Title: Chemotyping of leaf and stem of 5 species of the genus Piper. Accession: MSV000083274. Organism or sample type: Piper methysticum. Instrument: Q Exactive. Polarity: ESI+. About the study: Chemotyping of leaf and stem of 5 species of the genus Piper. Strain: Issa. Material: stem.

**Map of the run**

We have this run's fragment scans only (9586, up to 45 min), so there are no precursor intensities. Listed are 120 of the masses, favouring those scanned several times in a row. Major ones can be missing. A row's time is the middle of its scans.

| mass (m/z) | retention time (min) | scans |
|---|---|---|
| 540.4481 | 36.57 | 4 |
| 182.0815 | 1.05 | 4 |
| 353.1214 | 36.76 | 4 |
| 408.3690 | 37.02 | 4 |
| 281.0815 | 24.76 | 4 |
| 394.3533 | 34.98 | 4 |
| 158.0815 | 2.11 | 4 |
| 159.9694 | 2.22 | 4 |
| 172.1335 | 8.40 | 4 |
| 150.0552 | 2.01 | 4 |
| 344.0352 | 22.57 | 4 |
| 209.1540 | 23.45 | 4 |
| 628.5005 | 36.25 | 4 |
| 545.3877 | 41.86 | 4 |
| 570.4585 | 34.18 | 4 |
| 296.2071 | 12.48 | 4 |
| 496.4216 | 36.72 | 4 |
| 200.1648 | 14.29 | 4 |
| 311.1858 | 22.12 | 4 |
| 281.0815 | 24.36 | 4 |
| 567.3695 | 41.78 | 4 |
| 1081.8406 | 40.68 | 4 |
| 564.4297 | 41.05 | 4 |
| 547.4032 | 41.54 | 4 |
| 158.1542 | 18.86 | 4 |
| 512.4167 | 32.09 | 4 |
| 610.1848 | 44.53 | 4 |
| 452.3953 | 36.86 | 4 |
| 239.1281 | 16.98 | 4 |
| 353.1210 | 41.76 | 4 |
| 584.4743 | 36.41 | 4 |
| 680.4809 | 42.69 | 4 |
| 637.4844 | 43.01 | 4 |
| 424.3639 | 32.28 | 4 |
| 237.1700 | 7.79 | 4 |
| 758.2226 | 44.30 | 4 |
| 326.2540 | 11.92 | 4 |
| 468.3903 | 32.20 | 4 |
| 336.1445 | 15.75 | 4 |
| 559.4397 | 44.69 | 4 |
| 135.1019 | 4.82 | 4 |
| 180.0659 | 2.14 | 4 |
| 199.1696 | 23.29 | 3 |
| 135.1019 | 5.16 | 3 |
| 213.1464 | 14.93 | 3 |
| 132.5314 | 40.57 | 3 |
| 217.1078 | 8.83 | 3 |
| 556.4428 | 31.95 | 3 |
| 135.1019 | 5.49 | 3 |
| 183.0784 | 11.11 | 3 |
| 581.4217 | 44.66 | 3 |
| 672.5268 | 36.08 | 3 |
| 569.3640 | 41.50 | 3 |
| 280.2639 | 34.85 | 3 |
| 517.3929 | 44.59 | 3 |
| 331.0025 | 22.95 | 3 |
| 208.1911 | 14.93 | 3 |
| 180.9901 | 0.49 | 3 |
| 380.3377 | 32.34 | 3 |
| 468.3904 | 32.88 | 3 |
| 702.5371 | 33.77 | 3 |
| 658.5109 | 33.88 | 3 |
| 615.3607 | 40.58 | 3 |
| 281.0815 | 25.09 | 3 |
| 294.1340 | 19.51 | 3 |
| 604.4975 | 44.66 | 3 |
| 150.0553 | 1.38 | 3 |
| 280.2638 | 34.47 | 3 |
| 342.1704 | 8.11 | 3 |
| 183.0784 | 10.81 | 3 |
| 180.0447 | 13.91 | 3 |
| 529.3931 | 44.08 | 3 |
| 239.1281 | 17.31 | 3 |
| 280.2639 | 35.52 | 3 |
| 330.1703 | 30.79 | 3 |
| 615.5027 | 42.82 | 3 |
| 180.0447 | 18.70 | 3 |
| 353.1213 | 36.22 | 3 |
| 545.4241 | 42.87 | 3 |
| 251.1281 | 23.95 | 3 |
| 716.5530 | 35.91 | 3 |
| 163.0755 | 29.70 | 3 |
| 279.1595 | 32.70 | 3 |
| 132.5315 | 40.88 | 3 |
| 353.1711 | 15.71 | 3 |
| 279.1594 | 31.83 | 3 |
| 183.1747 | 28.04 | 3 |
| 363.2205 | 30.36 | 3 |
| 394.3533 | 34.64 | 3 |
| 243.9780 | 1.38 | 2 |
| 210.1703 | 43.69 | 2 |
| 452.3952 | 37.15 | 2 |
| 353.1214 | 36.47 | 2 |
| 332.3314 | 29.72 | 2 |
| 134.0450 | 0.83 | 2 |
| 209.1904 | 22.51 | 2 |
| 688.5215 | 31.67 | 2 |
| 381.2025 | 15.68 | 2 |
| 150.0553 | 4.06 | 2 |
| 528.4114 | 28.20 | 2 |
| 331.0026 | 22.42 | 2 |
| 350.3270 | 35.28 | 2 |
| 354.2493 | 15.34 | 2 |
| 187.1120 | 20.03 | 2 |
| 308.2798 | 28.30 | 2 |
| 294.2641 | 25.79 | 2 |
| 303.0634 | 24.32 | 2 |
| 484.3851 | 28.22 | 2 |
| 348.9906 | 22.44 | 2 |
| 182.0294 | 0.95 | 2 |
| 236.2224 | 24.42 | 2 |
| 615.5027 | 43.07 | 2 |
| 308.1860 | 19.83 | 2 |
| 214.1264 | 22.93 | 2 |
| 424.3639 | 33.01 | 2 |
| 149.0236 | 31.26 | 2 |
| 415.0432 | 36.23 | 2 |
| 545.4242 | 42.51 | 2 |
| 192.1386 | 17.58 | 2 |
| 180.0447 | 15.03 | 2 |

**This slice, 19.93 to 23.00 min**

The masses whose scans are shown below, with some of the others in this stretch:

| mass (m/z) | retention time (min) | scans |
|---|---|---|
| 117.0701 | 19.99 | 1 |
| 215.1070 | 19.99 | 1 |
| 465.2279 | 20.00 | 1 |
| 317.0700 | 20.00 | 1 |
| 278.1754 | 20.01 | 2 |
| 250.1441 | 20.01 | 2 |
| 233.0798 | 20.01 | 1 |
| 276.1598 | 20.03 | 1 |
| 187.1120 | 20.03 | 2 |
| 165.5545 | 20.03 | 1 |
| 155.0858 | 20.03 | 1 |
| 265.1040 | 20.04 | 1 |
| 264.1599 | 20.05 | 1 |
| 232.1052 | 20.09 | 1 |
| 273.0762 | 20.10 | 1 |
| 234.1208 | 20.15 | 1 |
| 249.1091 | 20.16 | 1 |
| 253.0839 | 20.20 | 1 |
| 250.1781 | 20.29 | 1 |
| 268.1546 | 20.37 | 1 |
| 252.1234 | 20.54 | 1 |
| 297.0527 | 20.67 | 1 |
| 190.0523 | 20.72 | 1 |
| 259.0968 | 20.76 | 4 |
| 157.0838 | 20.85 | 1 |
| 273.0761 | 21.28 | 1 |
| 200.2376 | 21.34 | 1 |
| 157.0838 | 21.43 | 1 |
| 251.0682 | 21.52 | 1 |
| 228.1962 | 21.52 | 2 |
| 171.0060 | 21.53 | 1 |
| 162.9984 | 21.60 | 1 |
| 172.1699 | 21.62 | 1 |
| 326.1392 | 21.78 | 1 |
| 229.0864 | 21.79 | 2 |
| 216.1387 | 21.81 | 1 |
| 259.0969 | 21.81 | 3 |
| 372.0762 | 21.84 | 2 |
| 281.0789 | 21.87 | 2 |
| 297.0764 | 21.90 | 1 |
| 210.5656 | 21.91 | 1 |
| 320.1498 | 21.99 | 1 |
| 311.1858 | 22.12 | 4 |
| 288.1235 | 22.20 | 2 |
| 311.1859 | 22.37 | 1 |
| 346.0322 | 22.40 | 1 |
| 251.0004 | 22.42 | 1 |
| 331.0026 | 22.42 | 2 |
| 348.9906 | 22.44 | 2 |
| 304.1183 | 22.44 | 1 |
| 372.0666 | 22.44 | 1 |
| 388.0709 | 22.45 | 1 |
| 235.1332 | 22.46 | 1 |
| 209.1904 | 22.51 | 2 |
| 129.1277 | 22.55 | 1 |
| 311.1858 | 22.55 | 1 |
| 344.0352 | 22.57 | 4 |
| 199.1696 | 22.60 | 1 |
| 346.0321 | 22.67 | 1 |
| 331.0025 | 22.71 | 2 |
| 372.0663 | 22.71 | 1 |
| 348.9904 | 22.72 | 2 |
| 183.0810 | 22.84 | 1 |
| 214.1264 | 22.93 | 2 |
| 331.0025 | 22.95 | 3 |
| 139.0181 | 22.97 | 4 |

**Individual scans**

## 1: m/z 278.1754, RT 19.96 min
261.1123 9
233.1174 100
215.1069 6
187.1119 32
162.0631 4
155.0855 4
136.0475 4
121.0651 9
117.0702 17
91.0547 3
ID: Composition C16H24NO3+; not identified further. Estimated probability 0.99.
Peak formulas, by exact mass:
  233.1174 C14H17O3+
  215.1069 C14H15O2+
  187.1119 C13H15O+
  121.0651 C8H9O+
  117.0702 C9H9+

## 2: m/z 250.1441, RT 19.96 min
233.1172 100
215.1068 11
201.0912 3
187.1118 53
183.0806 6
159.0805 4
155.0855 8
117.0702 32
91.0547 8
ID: Composition C14H20NO3+; not identified further. Estimated probability 1.00. Likely class: Kavalactones.
Peak formulas, by exact mass:
  233.1172 C14H17O3+
  215.1068 C14H15O2+
  187.1118 C13H15O+
  183.0806 C13H11O+
  155.0855 C12H11+
  117.0702 C9H9+
  91.0547 C7H7+

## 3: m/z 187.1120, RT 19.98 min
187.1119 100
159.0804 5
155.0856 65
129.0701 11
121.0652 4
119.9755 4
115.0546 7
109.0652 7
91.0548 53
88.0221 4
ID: Composition C13H15O+; not identified further. May be an in-source fragment. Estimated probability 0.99.
Peak formulas, by exact mass:
  187.1119 C13H15O+ (precursor)
  159.0804 C11H11O+
  155.0856 C12H11+
  129.0701 C10H9+
  121.0652 C8H9O+
  115.0546 C9H7+
  109.0652 C7H9O+
  91.0548 C7H7+

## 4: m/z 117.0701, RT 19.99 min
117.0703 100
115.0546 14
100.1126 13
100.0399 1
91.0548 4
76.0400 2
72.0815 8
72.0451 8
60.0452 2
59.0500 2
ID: Composition C9H9+; not identified further. May be an in-source fragment.

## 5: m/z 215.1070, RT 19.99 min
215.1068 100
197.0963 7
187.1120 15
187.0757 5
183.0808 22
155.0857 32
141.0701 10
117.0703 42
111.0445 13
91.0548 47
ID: Composition C14H15O2+; not identified further. Estimated probability 1.00.
Peak formulas, by exact mass:
  215.1068 C14H15O2+ (precursor)
  197.0963 C14H13O+
  187.1120 C13H15O+
  187.0757 C12H11O2+
  183.0808 C13H11O+
  155.0857 C12H11+
  141.0701 C11H9+
  117.0703 C9H9+
  111.0445 C6H7O2+
  91.0548 C7H7+

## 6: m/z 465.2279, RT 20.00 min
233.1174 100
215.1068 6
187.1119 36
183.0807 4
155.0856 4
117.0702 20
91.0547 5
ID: Composition C28H33O6+; not identified further. Estimated probability 0.99.
Peak formulas, by exact mass:
  233.1174 C14H17O3+
  215.1068 C14H15O2+
  187.1119 C13H15O+
  155.0856 C12H11+
  117.0702 C9H9+
  91.0547 C7H7+

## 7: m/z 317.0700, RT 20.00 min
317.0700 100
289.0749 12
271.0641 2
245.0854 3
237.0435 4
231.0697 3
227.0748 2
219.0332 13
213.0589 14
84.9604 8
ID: Likely calcium adduct ion: CaC15H17O5+. Estimated probability 0.84.

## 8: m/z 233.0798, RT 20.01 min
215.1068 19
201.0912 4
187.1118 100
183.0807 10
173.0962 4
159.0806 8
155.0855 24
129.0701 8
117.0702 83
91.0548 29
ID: Tentative composition C11H14NaO4+. Much of the strong signal is not assigned to this ion.

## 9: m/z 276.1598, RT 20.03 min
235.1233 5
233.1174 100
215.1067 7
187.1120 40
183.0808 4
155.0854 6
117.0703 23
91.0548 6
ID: Composition C16H22NO3+; not identified further. Estimated probability 0.97.
Peak formulas, by exact mass:
  233.1174 C14H17O3+
  215.1067 C14H15O2+
  187.1120 C13H15O+
  183.0808 C13H11O+
  155.0854 C12H11+
  117.0703 C9H9+
  91.0548 C7H7+

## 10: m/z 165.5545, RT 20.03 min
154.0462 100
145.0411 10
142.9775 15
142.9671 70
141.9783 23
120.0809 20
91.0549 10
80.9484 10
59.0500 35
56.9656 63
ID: No confident formula. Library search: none.

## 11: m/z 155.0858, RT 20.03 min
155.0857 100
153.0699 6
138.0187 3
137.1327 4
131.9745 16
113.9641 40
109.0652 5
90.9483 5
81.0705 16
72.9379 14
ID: Composition C12H11+; not identified further. May be an in-source fragment.

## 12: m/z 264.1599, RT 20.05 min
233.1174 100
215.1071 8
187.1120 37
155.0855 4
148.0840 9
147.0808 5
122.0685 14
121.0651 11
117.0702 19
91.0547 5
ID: Composition C15H22NO3+; not identified further. Estimated probability 0.98.
Peak formulas, by exact mass:
  233.1174 C14H17O3+
  215.1071 C14H15O2+
  187.1120 C13H15O+
  155.0855 C12H11+
  147.0808 C10H11O+
  121.0651 C8H9O+
  117.0702 C9H9+
  91.0547 C7H7+

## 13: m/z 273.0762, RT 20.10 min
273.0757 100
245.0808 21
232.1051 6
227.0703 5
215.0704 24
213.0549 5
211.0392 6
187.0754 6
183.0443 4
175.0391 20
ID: Tentatively COc1cc(C=Cc2ccc3c(c2)OCO3)oc(=O)c1 or a related isomer (C15H12O5, [M+H]+). Estimated probability 0.52.
Candidates for C15H12O5 [M+H]+, with the chance of each:
  COc1cc(C=Cc2ccc3c(c2)OCO3)oc(=O)c1, p=0.33
  none of these, p=0.67
Peak formulas, by exact mass:
  273.0757 C15H13O5+ (precursor)
  245.0808 C14H13O4+
  227.0703 C14H11O3+
  215.0704 C13H11O3+
  213.0549 C13H9O3+
  211.0392 C13H7O3+
  187.0754 C12H11O2+
  183.0443 C12H7O2+
  175.0391 C10H7O3+

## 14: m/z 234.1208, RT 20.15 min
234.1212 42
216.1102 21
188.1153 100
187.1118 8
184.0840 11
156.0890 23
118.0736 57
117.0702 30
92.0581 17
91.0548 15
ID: Composition C14H17O3+; not identified further. The selected precursor is its M+1 isotope peak.

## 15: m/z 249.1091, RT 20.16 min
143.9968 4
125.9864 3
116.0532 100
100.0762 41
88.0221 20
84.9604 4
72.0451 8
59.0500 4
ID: Likely formula C10H20N2OS2 ([M+H]+, ion C10H21N2OS2+). Estimated probability 0.97.
Candidates for C10H20N2OS2 [M+H]+, with the chance of each:
  CCN(CC)C(=O)SC(=S)N(CC)CC (in silico), p=0.21
  none of these, p=0.79
Peak formulas, by exact mass:
  116.0532 C5H10NS+
  100.0762 C5H10NO+
  88.0221 C3H6NS+
  72.0451 C3H6NO+

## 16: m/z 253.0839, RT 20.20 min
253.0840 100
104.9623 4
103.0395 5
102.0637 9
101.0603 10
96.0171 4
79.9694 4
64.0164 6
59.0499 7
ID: [M+Na]+ of C14H14O3; best candidate, uncertain: Kawain, COC1=CC(=O)OC(C=Cc2ccccc2)C1. This ion alone may not settle the call. Estimated probability 0.52.
Peak formulas, by exact mass:
  253.0840 C14H14NaO3+ (precursor)
  103.0395 C4H7O3+
  101.0603 C5H9O2+
  59.0499 C3H7O+

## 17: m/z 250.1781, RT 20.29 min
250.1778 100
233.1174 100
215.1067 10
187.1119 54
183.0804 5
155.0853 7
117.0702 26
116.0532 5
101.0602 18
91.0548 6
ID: Composition C13H25NNaO2+; not identified further. This ion alone may not settle the call. Much of the strong signal is not assigned to this ion.

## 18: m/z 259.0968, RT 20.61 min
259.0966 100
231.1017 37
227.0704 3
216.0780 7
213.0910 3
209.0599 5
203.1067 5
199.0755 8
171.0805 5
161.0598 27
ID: C15H14O4, seen as [M+H]+. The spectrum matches Yangonin, COc1ccc(C=Cc2cc(OC)cc(=O)o2)cc1 (MSI level 2).
Peak formulas, by exact mass:
  259.0966 C15H15O4+ (precursor)
  231.1017 C14H15O3+
  227.0704 C14H11O3+
  216.0780 C13H12O3+•
  213.0910 C14H13O2+
  209.0599 C14H9O2+
  203.1067 C13H15O2+
  199.0755 C13H11O2+
  171.0805 C12H11O+
  161.0598 C10H9O2+

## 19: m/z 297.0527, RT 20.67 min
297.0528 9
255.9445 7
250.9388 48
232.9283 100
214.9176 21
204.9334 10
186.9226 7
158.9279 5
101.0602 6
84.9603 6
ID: Composition C15H14KO4+; not identified further. This ion alone may not settle the call. Much of the strong signal is not assigned to this ion.

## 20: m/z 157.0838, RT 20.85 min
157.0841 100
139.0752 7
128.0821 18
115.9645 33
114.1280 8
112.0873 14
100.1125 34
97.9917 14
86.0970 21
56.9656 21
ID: Small ions: 128.0821 C5H10N3O+, 112.0873 C5H10N3+. No confident formula. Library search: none.

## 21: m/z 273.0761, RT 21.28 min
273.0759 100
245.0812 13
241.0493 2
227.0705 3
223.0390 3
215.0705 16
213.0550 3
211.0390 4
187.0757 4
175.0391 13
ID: Tentatively COc1cc(C=Cc2ccc3c(c2)OCO3)oc(=O)c1 or a related isomer (C15H12O5, [M+H]+). Estimated probability 0.52.
Candidates for C15H12O5 [M+H]+, with the chance of each:
  COc1cc(C=Cc2ccc3c(c2)OCO3)oc(=O)c1, p=0.42
  none of these, p=0.58
Peak formulas, by exact mass:
  273.0759 C15H13O5+ (precursor)
  245.0812 C14H13O4+
  241.0493 C14H9O4+
  227.0705 C14H11O3+
  215.0705 C13H11O3+
  213.0550 C13H9O3+
  211.0390 C13H7O3+
  187.0757 C12H11O2+
  175.0391 C10H7O3+

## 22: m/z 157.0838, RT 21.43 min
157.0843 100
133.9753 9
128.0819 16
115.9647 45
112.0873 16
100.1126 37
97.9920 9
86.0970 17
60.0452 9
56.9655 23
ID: Small ions: 128.0819 C5H10N3O+, 112.0873 C5H10N3+. No confident formula. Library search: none.

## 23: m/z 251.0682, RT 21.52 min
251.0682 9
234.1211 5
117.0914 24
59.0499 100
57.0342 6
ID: Likely Desmethoxyyangonin, COc1cc(C=Cc2ccccc2)oc(=O)c1 (C14H12O3, [M+Na]+). Estimated probability 0.80. Likely class: Kavalactones. This ion alone may not settle the call.
Peak formulas, by exact mass:
  251.0682 C14H12NaO3+ (precursor)
  59.0499 C3H7O+
  57.0342 C3H5O+

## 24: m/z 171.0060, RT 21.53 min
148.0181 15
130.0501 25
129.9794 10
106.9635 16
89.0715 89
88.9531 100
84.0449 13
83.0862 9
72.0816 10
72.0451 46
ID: No confident formula. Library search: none.

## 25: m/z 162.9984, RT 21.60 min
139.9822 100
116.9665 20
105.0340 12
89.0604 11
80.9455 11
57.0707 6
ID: Likely inorganic or metal-containing ion. Estimated probability 0.80.

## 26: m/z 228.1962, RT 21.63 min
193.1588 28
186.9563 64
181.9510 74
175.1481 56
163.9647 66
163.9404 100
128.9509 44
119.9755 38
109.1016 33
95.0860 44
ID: Tentative composition C13H26NO2+. Much of the strong signal is not assigned to this ion.

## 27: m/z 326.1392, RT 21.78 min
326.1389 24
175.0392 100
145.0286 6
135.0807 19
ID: Composition C19H20NO4+; not identified further. Estimated probability 1.00.
Peak formulas, by exact mass:
  326.1389 C19H20NO4+ (precursor)
  175.0392 C10H7O3+
  145.0286 C9H5O2+
  135.0807 C9H11O+

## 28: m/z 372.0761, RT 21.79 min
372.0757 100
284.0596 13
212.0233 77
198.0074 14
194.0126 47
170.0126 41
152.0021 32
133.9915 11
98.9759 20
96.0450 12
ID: Likely calcium adduct ion: CaC17H18NO6+. Estimated probability 0.54.

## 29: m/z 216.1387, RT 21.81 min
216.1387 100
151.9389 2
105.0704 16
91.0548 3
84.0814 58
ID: Likely formula C14H17NO ([M+H]+, ion C14H18NO+). Estimated probability 0.84.
Candidates for C14H17NO [M+H]+, with the chance of each:
  N-pent-4-ynyl-3-phenylpropanamide, C#CCCCNC(=O)CCc1ccccc1, p=0.11
  O=C(CCc1ccccc1)N1C=CCCC1 (in silico), p=0.11
  none of these, p=0.78
Peak formulas, by exact mass:
  216.1387 C14H18NO+ (precursor)
  105.0704 C8H9+
  91.0548 C7H7+
  84.0814 C5H10N+

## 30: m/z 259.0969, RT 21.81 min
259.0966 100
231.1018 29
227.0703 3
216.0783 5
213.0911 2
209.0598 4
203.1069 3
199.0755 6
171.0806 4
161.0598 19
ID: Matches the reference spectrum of Yangonin. Formula C15H14O4, ion [M+H]+, structure COc1ccc(C=Cc2cc(OC)cc(=O)o2)cc1.
Peak formulas, by exact mass:
  259.0966 C15H15O4+ (precursor)
  231.1018 C14H15O3+
  227.0703 C14H11O3+
  216.0783 C13H12O3+•
  213.0911 C14H13O2+
  209.0598 C14H9O2+
  203.1069 C13H15O2+
  199.0755 C13H11O2+
  171.0806 C12H11O+
  161.0598 C10H9O2+

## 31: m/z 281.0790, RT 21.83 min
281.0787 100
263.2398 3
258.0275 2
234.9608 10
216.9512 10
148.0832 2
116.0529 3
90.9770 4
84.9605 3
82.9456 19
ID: Composition C15H14NaO4+; not identified further. This ion alone may not settle the call.

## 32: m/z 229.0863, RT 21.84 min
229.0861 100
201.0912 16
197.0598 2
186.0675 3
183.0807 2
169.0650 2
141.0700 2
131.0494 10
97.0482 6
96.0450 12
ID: [M+H]+ of C14H12O3; best candidate, uncertain: Desmethoxyyangonin, COc1cc(C=Cc2ccccc2)oc(=O)c1. Estimated probability 0.52.
Candidates for C14H12O3 [M+H]+, with the chance of each:
  Desmethoxyyangonin, COc1cc(C=Cc2ccccc2)oc(=O)c1, p=0.52
  none of these, p=0.48
Peak formulas, by exact mass:
  229.0861 C14H13O3+ (precursor)
  201.0912 C13H13O2+
  197.0598 C13H9O2+
  186.0675 C12H10O2+•
  183.0807 C13H11O+
  169.0650 C12H9O+
  141.0700 C11H9+
  131.0494 C9H7O+

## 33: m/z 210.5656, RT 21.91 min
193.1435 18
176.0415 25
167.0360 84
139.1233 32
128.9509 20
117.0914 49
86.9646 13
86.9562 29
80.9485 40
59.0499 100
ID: No confident formula. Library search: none.

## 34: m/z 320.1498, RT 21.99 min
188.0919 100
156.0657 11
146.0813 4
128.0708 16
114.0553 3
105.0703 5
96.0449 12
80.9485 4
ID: Likely formula C17H21NO5 ([M+H]+, ion C17H22NO5+). Estimated probability 0.83.
Peak formulas, by exact mass:
  188.0919 C8H14NO4+
  156.0657 C7H10NO3+
  128.0708 C6H10NO2+
  105.0703 C8H9+
  96.0449 C5H6NO+

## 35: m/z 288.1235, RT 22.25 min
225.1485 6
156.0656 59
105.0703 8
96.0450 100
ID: Likely Pipermethystine, CC(=O)OC1C=CC(=O)N(C(=O)CCc2ccccc2)C1 (C16H17NO4, [M+H]+). Estimated probability 0.79. Likely class: Pyridines and derivatives.
Candidates for C16H17NO4 [M+H]+, with the chance of each:
  Pipermethystine, CC(=O)OC1C=CC(=O)N(C(=O)CCc2ccccc2)C1, p=0.79
  none of these, p=0.21
Peak formulas, by exact mass:
  156.0656 C7H10NO3+ (*N1CC(OC(C)=O)C=CC1=O)
  105.0703 C8H9+ (*CCc1ccccc1)
  96.0450 C5H6NO+

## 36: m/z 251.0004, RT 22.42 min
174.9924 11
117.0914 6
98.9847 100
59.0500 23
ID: Likely inorganic or metal-containing ion. Estimated probability 0.80.

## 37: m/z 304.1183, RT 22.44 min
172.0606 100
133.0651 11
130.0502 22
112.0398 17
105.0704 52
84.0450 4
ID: [M+H]+ of C16H17NO5; best candidate, uncertain: 3alpha,4alpha-Epoxy-5beta-pipermethystine, CC(=O)OC1CN(C(=O)CCc2ccccc2)C(=O)C2OC12. Estimated probability 0.52.
Candidates for C16H17NO5 [M+H]+, with the chance of each:
  3alpha,4alpha-Epoxy-5beta-pipermethystine, CC(=O)OC1CN(C(=O)CCc2ccccc2)C(=O)C2OC12, p=0.52
  none of these, p=0.48
Peak formulas, by exact mass:
  172.0606 C7H10NO4+
  133.0651 C9H9O+
  130.0502 C5H8NO3+
  112.0398 C5H6NO2+
  105.0704 C8H9+

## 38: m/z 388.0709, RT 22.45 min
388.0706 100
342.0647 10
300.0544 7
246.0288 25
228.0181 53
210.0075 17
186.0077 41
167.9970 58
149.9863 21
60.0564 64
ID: Likely metal adduct ion. Estimated probability 0.56.

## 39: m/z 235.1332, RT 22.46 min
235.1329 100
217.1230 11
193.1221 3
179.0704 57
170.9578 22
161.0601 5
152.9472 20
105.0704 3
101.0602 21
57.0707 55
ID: Composition C14H19O3+; not identified further. Estimated probability 1.00.
Peak formulas, by exact mass:
  235.1329 C14H19O3+ (precursor)
  217.1230 C14H17O2+
  193.1221 C12H17O2+
  179.0704 C10H11O3+
  161.0601 C10H9O2+
  105.0704 C8H9+
  101.0602 C5H9O2+
  57.0707 C4H9+

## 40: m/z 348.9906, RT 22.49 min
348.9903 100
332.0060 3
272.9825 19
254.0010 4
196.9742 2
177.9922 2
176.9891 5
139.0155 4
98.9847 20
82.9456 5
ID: Composition C9H18Cl3NaO4P+; not identified further.

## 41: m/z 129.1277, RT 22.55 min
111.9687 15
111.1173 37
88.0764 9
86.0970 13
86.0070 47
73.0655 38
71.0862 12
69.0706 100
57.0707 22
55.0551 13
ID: Precursor loses H2O to 111.1173, C4H8 to 73.0655. Small ions: 111.1173 C8H15+, 86.0970 C5H12N+. No confident formula. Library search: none.

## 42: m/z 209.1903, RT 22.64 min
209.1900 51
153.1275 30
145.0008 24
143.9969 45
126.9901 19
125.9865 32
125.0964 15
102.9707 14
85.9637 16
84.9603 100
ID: Composition C14H25O+; not identified further. Much of the strong signal is not assigned to this ion.

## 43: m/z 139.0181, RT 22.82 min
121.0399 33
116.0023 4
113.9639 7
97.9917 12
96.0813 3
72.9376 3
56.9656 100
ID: Likely calcium adduct ion: CaC4H7N2O+. Estimated probability 0.92.

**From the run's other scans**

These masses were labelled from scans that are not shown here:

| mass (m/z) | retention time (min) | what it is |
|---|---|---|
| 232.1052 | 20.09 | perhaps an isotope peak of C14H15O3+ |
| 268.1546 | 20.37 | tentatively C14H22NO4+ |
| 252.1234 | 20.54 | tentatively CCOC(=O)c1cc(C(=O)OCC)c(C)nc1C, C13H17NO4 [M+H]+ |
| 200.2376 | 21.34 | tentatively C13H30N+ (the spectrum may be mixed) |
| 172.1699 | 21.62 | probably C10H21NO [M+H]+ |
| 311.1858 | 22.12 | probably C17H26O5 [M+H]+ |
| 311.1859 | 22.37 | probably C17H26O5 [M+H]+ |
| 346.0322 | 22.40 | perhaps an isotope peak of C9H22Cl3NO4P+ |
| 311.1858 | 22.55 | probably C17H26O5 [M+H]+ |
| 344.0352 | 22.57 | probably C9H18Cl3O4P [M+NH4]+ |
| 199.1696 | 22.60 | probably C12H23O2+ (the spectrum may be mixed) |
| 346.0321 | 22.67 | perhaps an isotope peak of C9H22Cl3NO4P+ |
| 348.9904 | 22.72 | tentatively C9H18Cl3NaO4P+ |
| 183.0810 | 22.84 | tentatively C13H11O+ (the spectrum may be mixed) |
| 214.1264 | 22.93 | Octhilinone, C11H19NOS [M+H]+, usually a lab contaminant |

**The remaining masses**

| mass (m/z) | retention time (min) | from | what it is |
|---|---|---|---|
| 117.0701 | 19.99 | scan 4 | probably C9H9+ |
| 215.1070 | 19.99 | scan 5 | C14H15O2+ |
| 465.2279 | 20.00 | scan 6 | C28H33O6+ |
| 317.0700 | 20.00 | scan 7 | probably a calcium adduct ion |
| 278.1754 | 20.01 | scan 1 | C16H24NO3+ |
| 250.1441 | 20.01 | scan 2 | C14H20NO3+ |
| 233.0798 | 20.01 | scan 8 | tentatively C11H14NaO4+ (the spectrum may be mixed) |
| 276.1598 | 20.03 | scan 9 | C16H22NO3+ |
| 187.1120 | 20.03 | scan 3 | C13H15O+ |
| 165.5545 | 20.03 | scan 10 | unknown |
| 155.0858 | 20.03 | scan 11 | probably C12H11+ |
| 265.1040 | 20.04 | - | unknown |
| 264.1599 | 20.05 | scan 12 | C15H22NO3+ |
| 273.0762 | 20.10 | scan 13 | tentatively COc1cc(C=Cc2ccc3c(c2)OCO3)oc(=O)c1 or an isomer, C15H12O5 [M+H]+ |
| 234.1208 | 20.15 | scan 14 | perhaps an isotope peak of C14H17O3+ |
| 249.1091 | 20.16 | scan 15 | probably C10H20N2OS2 [M+H]+ |
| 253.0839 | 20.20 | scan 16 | tentatively Kawain, C14H14O3 [M+Na]+ |
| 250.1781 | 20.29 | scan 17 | probably C13H25NNaO2+ (the spectrum may be mixed) |
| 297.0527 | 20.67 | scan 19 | probably C15H14KO4+ (the spectrum may be mixed) |
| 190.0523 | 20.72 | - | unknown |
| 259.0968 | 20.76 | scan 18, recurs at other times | putatively Yangonin, C15H14O4 [M+H]+ (perhaps background, or a peak's tail) |
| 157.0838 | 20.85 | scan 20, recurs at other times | unknown (perhaps background, or a peak's tail) |
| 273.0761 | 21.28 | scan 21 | tentatively COc1cc(C=Cc2ccc3c(c2)OCO3)oc(=O)c1 or an isomer, C15H12O5 [M+H]+ |
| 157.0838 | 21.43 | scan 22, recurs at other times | unknown (perhaps background, or a peak's tail) |
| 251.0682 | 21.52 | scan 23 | likely Desmethoxyyangonin, C14H12O3 [M+Na]+ |
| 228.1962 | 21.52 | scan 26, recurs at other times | tentatively C13H26NO2+ (the spectrum may be mixed) (perhaps background, or a peak's tail) |
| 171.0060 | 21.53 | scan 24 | unknown |
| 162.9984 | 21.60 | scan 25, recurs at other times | probably an inorganic or metal-containing ion (perhaps background, or a peak's tail) |
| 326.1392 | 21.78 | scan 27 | C19H20NO4+ |
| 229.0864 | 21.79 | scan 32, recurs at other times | tentatively Desmethoxyyangonin, C14H12O3 [M+H]+ (perhaps background, or a peak's tail) |
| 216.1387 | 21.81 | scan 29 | probably C14H17NO [M+H]+ |
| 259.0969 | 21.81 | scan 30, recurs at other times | putatively Yangonin, C15H14O4 [M+H]+ (perhaps background, or a peak's tail) |
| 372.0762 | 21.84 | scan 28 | probably a calcium adduct ion |
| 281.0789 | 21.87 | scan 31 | probably C15H14NaO4+ |
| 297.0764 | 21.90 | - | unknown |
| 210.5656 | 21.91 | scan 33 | unknown |
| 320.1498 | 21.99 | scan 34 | probably C17H21NO5 [M+H]+ |
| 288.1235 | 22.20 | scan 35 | likely Pipermethystine, C16H17NO4 [M+H]+ |
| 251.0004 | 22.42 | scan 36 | probably an inorganic or metal-containing ion |
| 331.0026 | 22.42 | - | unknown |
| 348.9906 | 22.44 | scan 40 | probably C9H18Cl3NaO4P+ |
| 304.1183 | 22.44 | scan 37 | tentatively 3alpha,4alpha-Epoxy-5beta-pipermethystine, C16H17NO5 [M+H]+ |
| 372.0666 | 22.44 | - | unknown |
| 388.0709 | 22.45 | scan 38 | probably a metal adduct ion |
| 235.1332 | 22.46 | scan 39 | C14H19O3+ |
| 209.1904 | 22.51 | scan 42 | probably C14H25O+ (the spectrum may be mixed) |
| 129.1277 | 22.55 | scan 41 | unknown |
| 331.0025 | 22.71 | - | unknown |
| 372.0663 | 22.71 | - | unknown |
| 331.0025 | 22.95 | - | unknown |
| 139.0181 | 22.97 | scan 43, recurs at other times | probably a calcium adduct ion (perhaps background, or a peak's tail) |